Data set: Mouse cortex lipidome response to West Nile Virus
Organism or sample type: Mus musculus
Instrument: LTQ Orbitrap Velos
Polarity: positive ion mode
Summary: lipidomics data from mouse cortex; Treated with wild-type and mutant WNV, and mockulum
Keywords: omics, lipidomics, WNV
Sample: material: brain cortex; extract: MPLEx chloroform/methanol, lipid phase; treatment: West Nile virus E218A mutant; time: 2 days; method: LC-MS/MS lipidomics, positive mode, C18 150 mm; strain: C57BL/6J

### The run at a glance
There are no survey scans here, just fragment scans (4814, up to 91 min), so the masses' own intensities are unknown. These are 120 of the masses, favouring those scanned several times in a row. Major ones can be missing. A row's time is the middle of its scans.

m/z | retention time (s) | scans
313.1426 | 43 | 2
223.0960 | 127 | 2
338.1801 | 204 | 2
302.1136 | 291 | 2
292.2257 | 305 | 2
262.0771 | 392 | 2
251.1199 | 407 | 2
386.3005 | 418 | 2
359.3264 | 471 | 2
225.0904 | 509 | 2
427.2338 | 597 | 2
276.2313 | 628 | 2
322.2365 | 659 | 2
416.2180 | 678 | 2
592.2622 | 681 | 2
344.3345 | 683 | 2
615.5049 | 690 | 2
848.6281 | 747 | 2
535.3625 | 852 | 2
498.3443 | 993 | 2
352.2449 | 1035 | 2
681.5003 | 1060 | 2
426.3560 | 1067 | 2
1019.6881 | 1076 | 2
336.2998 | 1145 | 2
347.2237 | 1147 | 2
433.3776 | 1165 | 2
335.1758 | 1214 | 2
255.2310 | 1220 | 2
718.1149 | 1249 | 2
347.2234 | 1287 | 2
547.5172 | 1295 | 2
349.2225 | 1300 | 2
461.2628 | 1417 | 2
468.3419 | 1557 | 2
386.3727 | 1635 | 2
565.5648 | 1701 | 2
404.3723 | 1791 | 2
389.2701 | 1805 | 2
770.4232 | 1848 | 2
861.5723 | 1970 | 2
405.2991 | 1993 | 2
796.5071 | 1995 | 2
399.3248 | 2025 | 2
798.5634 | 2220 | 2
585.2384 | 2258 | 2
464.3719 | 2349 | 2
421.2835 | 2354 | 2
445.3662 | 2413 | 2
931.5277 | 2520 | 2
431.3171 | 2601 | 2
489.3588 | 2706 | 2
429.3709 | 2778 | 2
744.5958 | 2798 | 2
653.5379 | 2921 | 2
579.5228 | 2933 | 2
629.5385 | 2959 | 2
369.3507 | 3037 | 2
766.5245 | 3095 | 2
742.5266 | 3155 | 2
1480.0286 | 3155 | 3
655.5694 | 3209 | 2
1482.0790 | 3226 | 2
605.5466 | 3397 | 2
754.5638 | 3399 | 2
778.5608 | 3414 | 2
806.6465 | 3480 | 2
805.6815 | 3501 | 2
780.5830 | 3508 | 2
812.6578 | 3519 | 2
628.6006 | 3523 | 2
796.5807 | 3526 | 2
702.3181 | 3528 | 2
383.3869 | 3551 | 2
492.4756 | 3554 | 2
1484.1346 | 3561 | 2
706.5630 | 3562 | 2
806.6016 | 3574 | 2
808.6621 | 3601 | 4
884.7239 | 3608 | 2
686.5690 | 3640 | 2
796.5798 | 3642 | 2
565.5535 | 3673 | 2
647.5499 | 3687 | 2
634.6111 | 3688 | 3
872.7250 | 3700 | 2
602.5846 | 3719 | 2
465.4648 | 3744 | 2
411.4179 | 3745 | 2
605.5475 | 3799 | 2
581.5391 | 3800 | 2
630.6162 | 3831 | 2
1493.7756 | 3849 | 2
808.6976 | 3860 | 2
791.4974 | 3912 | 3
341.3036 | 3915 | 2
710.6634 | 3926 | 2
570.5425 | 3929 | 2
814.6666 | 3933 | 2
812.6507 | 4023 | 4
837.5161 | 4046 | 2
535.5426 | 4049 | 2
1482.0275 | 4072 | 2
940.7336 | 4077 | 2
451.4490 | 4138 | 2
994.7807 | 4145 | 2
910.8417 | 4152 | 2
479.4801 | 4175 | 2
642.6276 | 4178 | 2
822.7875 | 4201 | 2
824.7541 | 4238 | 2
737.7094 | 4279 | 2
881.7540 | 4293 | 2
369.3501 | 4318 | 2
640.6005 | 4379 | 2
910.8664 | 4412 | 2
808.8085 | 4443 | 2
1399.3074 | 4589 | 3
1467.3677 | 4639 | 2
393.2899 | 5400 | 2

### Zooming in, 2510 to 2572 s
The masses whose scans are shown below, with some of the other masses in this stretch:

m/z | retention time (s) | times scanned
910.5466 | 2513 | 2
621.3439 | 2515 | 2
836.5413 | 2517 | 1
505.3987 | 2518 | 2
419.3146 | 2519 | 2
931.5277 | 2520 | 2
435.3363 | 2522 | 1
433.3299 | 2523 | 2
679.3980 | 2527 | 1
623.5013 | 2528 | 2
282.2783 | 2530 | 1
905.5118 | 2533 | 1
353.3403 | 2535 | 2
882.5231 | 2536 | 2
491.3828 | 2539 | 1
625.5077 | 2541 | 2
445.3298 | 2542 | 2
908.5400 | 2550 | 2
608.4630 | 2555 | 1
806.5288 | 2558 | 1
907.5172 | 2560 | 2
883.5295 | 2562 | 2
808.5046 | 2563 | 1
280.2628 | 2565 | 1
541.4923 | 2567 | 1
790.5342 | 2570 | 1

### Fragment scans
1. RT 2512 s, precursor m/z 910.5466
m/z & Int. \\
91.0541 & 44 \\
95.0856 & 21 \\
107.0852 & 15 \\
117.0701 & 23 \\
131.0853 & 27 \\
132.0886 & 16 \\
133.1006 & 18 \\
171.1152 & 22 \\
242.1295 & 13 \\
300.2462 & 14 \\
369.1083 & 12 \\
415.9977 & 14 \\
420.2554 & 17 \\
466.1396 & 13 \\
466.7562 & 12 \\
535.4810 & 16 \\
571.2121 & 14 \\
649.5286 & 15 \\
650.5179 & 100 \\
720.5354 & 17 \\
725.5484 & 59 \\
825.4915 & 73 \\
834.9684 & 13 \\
Probably PI 40:7, C49H81O13P, as [M+H]+. The selected precursor is its M+1 isotope peak.

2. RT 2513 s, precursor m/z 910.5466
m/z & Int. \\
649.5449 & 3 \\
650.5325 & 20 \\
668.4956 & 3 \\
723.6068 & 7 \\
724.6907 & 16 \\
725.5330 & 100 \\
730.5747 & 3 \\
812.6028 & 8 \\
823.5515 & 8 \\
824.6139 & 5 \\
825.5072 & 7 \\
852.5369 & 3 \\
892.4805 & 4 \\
Ion formula probably C49H82O13P+. The selected precursor is its M+1 isotope peak.

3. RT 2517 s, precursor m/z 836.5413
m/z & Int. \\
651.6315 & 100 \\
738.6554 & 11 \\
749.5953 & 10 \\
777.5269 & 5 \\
Ion formula probably C46H79NO10P+. This scan alone may not settle the call. Some main peaks are unassigned, so the spectrum may be mixed.

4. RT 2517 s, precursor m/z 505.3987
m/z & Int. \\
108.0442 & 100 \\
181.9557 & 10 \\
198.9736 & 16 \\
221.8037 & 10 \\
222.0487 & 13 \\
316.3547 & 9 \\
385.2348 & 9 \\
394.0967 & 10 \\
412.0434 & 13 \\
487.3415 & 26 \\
Ion formula probably C30H53N2O4+. This scan alone may not settle the call.
Assigned peaks:
- 108.0442 = C6H6NO+

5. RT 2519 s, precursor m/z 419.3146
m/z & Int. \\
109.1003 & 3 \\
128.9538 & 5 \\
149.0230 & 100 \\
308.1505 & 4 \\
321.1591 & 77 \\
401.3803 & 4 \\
Ion C26H43O4+, likely [M+H]+ of C26H42O4; structure open. Likely class: Benzene and substituted derivatives.
Assigned peaks:
- 149.0230 = C8H5O3+
Possible structures for C26H42O4 [M+H]+ (probability):
- Diisononyl phthalate, CC(C)CCCCCCOC(=O)c1ccccc1C(=O)OCCCCCCC(C)C 0.27
- Octyl decyl phthalate, CCCCCCCCCCOC(=O)c1ccccc1C(=O)OCCCCCCCC 0.07
- 2-(16-methylheptadecoxycarbonyl)benzoic acid, CC(C)CCCCCCCCCCCCCCCOC(=O)c1ccccc1C(=O)O 0.05
- Dinonyl phthalate, CCCCCCCCCOC(=O)c1ccccc1C(=O)OCCCCCCCCC 0.05
- 2-octadecoxycarbonylbenzoic acid, CCCCCCCCCCCCCCCCCCOC(=O)c1ccccc1C(=O)O 0.05
- not listed 0.51

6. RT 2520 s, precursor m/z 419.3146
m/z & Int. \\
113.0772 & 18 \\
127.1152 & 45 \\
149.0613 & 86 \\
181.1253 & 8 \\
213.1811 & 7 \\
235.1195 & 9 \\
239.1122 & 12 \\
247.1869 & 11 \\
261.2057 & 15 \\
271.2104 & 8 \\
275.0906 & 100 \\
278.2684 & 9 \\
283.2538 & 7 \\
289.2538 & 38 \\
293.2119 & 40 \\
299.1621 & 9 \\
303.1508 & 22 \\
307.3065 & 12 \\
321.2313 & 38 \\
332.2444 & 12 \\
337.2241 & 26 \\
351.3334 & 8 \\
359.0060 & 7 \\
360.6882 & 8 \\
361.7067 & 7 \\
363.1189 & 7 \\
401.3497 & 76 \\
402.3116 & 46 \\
Ion formula probably C26H43O4+.

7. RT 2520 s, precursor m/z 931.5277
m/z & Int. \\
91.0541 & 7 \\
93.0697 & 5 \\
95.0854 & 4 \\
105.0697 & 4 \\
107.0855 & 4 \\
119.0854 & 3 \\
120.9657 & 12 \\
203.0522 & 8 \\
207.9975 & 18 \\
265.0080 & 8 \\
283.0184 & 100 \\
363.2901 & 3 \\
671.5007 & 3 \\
Ion C49H81NaO13P+, likely [M+Na]+ of C49H81O13P; structure open. Likely class: Glycerophospholipids.
Assigned peaks:
- 91.0541 = C7H7+
- 93.0697 = C7H9+
- 95.0854 = C7H11+
- 105.0697 = C8H9+
- 203.0522 = C6H12NaO6+
- 265.0080 = C6H11NaO8P+
- 283.0184 = C6H13NaO9P+

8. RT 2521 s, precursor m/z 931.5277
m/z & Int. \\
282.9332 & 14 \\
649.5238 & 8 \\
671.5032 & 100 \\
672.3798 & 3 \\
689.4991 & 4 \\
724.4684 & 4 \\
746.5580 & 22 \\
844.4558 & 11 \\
Ion C51H80O13P+, likely [M+H]+ of C51H79O13P; structure open.
Assigned peaks:
- 844.4558 = C46H69O12P+•

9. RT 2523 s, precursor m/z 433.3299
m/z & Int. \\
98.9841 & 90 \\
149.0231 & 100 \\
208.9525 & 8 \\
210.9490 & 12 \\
Ion formula probably C27H45O4+. Some main peaks are unassigned, so the spectrum may be mixed.

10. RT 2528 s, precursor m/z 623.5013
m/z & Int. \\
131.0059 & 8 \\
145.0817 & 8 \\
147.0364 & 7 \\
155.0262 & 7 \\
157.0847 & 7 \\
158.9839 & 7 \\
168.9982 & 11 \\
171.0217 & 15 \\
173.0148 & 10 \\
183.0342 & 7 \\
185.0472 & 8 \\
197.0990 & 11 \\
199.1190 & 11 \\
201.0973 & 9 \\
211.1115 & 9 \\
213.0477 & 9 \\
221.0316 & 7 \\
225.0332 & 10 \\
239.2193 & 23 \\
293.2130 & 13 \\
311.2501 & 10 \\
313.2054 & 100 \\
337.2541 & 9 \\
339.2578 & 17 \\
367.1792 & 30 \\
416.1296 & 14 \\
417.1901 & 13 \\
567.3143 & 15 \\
Composition C41H67O4+; not identified further. This scan alone may not settle the call. Some main peaks are unassigned, so the spectrum may be mixed.

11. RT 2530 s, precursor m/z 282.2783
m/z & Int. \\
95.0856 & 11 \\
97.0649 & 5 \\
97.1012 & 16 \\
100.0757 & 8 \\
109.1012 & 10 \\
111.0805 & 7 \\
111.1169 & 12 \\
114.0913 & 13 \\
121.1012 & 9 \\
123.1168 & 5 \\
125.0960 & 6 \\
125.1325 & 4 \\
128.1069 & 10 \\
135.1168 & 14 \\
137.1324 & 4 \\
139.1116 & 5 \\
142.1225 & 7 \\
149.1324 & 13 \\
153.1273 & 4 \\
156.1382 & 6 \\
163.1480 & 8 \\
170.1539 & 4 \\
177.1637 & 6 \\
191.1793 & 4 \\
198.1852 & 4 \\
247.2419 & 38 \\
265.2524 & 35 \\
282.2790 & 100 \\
Tentatively the lipid FA 18:1 amide (C18H35NO, [M+H]+).
Assigned peaks:
- 95.0856 = C7H11+
- 97.0649 = C6H9O+
- 97.1012 = C7H13+
- 100.0757 = C5H10NO+
- 109.1012 = C8H13+
- 111.0805 = C7H11O+
- 111.1169 = C8H15+
- 114.0913 = C6H12NO+
- 121.1012 = C9H13+
- 123.1168 = C9H15+
- 125.0960 = C8H13O+
- 125.1325 = C9H17+
- 128.1069 = C7H14NO+
- 135.1168 = C10H15+
- 137.1324 = C10H17+
- 139.1116 = C9H15O+
- 142.1225 = C8H16NO+
- 149.1324 = C11H17+
- 153.1273 = C10H17O+
- 156.1382 = C9H18NO+
- 170.1539 = C10H20NO+
- 198.1852 = C12H24NO+
- 247.2419 = C18H31+
- 265.2524 = C18H33O+
- 282.2790 = C18H36NO+ (precursor)

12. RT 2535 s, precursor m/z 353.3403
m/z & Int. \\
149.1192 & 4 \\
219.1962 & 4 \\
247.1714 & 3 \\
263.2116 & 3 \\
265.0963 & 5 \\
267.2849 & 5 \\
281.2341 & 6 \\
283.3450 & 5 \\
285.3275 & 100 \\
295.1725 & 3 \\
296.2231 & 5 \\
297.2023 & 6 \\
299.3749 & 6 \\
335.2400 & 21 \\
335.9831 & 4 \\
Composition C23H45O2+; not identified further. This scan alone may not settle the call. Some main peaks are unassigned, so the spectrum may be mixed.

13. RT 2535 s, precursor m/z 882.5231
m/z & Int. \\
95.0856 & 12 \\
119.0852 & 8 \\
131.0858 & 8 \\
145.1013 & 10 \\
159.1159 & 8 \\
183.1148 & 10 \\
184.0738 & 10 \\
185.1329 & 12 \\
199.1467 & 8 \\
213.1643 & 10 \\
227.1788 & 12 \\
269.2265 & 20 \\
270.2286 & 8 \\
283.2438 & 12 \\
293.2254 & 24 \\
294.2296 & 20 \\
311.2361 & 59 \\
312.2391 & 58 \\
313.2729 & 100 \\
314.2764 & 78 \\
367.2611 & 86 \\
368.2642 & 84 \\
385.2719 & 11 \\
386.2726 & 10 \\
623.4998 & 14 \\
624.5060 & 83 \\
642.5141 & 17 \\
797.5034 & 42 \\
Fragments with one fitting formula: 159.1159 C12H15+, 145.1013 C11H13+, 131.0858 C10H11+, 119.0852 C9H11+, 95.0856 C7H11+. Formula: undetermined. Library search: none.

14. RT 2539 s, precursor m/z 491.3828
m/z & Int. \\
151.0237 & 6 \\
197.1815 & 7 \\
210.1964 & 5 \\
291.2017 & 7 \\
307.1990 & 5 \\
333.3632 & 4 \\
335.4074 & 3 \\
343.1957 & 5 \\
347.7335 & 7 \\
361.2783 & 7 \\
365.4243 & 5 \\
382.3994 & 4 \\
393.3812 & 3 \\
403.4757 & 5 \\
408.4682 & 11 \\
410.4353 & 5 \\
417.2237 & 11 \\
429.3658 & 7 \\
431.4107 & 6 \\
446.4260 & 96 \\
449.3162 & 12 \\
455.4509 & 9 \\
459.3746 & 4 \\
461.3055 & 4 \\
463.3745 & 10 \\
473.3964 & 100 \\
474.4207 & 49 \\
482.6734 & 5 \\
Ion formula probably C29H51N2O4+. This scan alone may not settle the call. Some main peaks are unassigned, so the spectrum may be mixed.

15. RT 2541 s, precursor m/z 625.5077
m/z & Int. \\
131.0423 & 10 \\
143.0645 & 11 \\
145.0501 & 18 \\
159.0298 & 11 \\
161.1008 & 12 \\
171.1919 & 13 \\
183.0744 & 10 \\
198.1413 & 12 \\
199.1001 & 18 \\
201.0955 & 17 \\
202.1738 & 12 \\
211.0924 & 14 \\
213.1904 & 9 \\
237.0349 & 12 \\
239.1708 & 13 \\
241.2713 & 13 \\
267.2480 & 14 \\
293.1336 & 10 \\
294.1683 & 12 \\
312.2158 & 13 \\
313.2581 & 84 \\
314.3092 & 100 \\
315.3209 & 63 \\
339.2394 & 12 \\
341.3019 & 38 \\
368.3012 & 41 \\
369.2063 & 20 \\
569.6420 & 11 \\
Ion formula probably C41H67O4+. The selected precursor is its M+2 isotope peak.

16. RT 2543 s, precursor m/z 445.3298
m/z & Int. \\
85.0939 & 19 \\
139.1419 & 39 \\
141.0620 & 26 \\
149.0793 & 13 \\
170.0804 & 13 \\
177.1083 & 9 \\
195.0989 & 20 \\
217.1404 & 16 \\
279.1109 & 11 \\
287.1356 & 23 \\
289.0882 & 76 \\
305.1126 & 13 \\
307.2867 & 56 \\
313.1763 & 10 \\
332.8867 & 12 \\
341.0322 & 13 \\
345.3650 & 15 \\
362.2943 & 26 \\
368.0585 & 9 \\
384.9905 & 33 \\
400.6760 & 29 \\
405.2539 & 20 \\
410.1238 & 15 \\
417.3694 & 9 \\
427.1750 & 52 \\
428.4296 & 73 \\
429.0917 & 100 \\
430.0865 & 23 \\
Reads as siloxane background ion. This scan alone may not settle the call.

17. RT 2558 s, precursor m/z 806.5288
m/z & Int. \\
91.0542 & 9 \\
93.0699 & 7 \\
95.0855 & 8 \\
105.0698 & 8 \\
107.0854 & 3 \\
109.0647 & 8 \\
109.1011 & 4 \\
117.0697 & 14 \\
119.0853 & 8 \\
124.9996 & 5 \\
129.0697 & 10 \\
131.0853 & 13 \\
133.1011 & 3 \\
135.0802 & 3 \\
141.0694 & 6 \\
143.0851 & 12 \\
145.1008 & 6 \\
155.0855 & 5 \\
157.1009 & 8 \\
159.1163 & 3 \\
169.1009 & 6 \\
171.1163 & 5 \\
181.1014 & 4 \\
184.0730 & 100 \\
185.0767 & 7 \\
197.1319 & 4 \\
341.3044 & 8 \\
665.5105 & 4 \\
Probably PE 40:7;O, C45H76NO9P, as [M+H]+.
Assigned peaks:
- 91.0542 = C7H7+
- 93.0699 = C7H9+
- 95.0855 = C7H11+
- 105.0698 = C8H9+
- 109.0647 = C7H9O+
- 117.0697 = C9H9+
- 119.0853 = C9H11+
- 124.9996 = C2H6O4P+
- 129.0697 = C10H9+
- 131.0853 = C10H11+
- 141.0694 = C11H9+
- 143.0851 = C11H11+
- 145.1008 = C11H13+
- 155.0855 = C12H11+
- 157.1009 = C12H13+
- 169.1009 = C13H13+
- 171.1163 = C13H15+
- 184.0730 = C5H15NO4P+
- 341.3044 = C21H41O3+

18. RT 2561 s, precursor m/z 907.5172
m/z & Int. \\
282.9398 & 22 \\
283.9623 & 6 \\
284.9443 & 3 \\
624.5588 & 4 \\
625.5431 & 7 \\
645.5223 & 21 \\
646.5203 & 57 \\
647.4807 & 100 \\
Probably PI 38:6, C47H79O13P, as [M+Na]+. The selected precursor is its M+2 isotope peak.

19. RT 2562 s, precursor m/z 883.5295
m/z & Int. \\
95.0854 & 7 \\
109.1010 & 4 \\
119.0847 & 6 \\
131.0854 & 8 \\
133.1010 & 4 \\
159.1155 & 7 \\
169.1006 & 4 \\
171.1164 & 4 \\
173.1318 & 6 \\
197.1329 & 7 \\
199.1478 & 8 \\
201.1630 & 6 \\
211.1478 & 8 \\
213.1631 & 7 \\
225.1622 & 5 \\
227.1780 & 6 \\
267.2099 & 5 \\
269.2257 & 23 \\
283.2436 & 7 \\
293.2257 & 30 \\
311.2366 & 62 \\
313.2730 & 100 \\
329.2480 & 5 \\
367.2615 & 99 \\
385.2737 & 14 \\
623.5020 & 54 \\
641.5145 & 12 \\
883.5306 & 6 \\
[M+H]+ of PI 38:6, C47H79O13P.
Assigned peaks:
- 95.0854 = C7H11+
- 109.1010 = C8H13+
- 119.0847 = C9H11+
- 131.0854 = C10H11+
- 133.1010 = C10H13+
- 169.1006 = C13H13+
- 171.1164 = C13H15+
- 173.1318 = C13H17+
- 197.1329 = C15H17+
- 199.1478 = C15H19+
- 201.1630 = C15H21+
- 211.1478 = C16H19+
- 213.1631 = C16H21+
- 225.1622 = C10H26O3P+
- 227.1780 = C17H23+
- 267.2099 = C20H27+
- 269.2257 = C20H29+
- 293.2257 = C22H29+
- 311.2366 = C22H31O+
- 313.2730 = C19H37O3+
- 329.2480 = C22H33O2+
- 385.2737 = C25H37O3+
- 883.5306 = C47H80O13P+ (precursor)

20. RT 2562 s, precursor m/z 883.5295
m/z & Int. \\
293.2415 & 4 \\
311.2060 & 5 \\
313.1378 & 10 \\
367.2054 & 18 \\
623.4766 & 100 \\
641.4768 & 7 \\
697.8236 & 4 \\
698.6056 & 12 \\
Probably PI 38:6, C47H79O13P, as [M+H]+. This scan alone may not settle the call.
Assigned peaks:
- 311.2060 = C14H31O7+
- 367.2054 = C27H27O+

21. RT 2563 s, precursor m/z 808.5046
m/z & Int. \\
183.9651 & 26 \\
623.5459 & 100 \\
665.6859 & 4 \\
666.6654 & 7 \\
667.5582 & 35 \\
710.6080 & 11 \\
Ion formula probably C44H75NO10P+. This scan alone may not settle the call.

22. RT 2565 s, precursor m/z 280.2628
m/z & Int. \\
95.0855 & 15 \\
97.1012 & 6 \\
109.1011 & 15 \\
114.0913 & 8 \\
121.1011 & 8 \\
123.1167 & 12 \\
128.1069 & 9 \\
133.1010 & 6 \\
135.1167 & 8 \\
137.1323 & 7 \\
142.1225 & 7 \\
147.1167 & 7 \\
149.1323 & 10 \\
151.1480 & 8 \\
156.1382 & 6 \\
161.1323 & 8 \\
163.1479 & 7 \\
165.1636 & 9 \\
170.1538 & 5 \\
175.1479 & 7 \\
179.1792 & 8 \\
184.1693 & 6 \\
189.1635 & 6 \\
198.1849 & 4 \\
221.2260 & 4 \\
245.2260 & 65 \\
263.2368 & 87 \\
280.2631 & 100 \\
Composition C18H34NO+; not identified further.
Assigned peaks:
- 95.0855 = C7H11+
- 97.1012 = C7H13+
- 109.1011 = C8H13+
- 114.0913 = C6H12NO+
- 121.1011 = C9H13+
- 123.1167 = C9H15+
- 128.1069 = C7H14NO+
- 133.1010 = C10H13+
- 135.1167 = C10H15+
- 137.1323 = C10H17+
- 142.1225 = C8H16NO+
- 147.1167 = C11H15+
- 149.1323 = C11H17+
- 151.1480 = C11H19+
- 156.1382 = C9H18NO+
- 163.1479 = C12H19+
- 165.1636 = C12H21+
- 170.1538 = C10H20NO+
- 179.1792 = C13H23+
- 184.1693 = C11H22NO+
- 198.1849 = C12H24NO+
- 221.2260 = C16H29+
- 245.2260 = C18H29+
- 263.2368 = C18H31O+
- 280.2631 = C18H34NO+ (precursor)

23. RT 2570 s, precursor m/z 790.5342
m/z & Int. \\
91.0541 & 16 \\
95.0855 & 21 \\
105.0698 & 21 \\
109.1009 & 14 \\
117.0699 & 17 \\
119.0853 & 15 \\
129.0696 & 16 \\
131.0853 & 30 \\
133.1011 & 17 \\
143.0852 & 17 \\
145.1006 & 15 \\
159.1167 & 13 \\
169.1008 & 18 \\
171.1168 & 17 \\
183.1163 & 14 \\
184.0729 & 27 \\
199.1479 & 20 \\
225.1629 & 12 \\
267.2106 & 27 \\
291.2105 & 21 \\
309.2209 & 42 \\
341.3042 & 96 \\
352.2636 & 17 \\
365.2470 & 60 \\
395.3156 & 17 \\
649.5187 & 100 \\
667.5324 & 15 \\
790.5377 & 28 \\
Ion formula probably C45H77NO8P+.
Assigned peaks:
- 91.0541 = C7H7+
- 95.0855 = C7H11+
- 105.0698 = C8H9+
- 109.1009 = C8H13+
- 117.0699 = C9H9+
- 119.0853 = C9H11+
- 129.0696 = C10H9+
- 131.0853 = C10H11+
- 133.1011 = C10H13+
- 143.0852 = C11H11+
- 145.1006 = C11H13+
- 159.1167 = C12H15+
- 169.1008 = C13H13+
- 171.1168 = C13H15+
- 183.1163 = C14H15+
- 184.0729 = C5H15NO4P+
- 199.1479 = C15H19+
- 225.1629 = C17H21+
- 267.2106 = C20H27+
- 291.2105 = C22H27+
- 309.2209 = C22H29O+
- 341.3042 = C21H41O3+
- 352.2636 = C24H34NO+
- 365.2470 = C25H33O2+
- 395.3156 = C24H43O4+
- 649.5187 = C43H69O4+
- 667.5324 = C43H71O5+
- 790.5377 = C45H77NO8P+ (precursor)

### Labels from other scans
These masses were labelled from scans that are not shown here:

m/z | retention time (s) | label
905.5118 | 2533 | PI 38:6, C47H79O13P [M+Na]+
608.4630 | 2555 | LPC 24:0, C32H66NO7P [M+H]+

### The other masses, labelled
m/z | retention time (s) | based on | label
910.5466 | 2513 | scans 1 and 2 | perhaps an isotope peak of C49H82O13P+
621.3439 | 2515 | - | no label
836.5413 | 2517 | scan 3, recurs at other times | tentatively C46H79NO10P+ (the spectrum may be mixed) (perhaps background, or a peak's tail)
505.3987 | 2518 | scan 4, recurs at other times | tentatively C30H53N2O4+ (perhaps background, or a peak's tail)
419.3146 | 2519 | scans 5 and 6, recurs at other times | probably C26H42O4 [M+H]+ (perhaps background, or a peak's tail)
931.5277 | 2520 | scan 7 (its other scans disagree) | probably C49H81O13P [M+Na]+
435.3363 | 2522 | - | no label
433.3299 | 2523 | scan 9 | tentatively C27H45O4+ (the spectrum may be mixed)
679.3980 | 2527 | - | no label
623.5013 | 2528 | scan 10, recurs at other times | probably C41H67O4+ (the spectrum may be mixed) (perhaps background, or a peak's tail)
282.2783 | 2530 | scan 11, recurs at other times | tentatively FA 18:1 amide, C18H35NO [M+H]+, usually a lab contaminant (perhaps background, or a peak's tail)
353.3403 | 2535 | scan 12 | probably C23H45O2+ (the spectrum may be mixed)
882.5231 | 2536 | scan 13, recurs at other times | no label (perhaps background, or a peak's tail)
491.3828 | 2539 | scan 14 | tentatively C29H51N2O4+ (the spectrum may be mixed)
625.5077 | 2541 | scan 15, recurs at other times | perhaps an isotope peak of C41H67O4+ (perhaps background, or a peak's tail)
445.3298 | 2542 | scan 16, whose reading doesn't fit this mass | no label
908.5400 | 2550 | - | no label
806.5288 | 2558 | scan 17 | likely PE 40:7;O, C45H76NO9P [M+H]+
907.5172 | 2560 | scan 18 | perhaps an isotope peak of C47H79NaO13P+
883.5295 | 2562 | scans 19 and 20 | PI 38:6, C47H79O13P [M+H]+
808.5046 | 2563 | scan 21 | tentatively C44H75NO10P+
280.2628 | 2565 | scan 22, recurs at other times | C18H34NO+ (perhaps background, or a peak's tail)
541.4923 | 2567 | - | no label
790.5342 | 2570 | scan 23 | tentatively C45H77NO8P+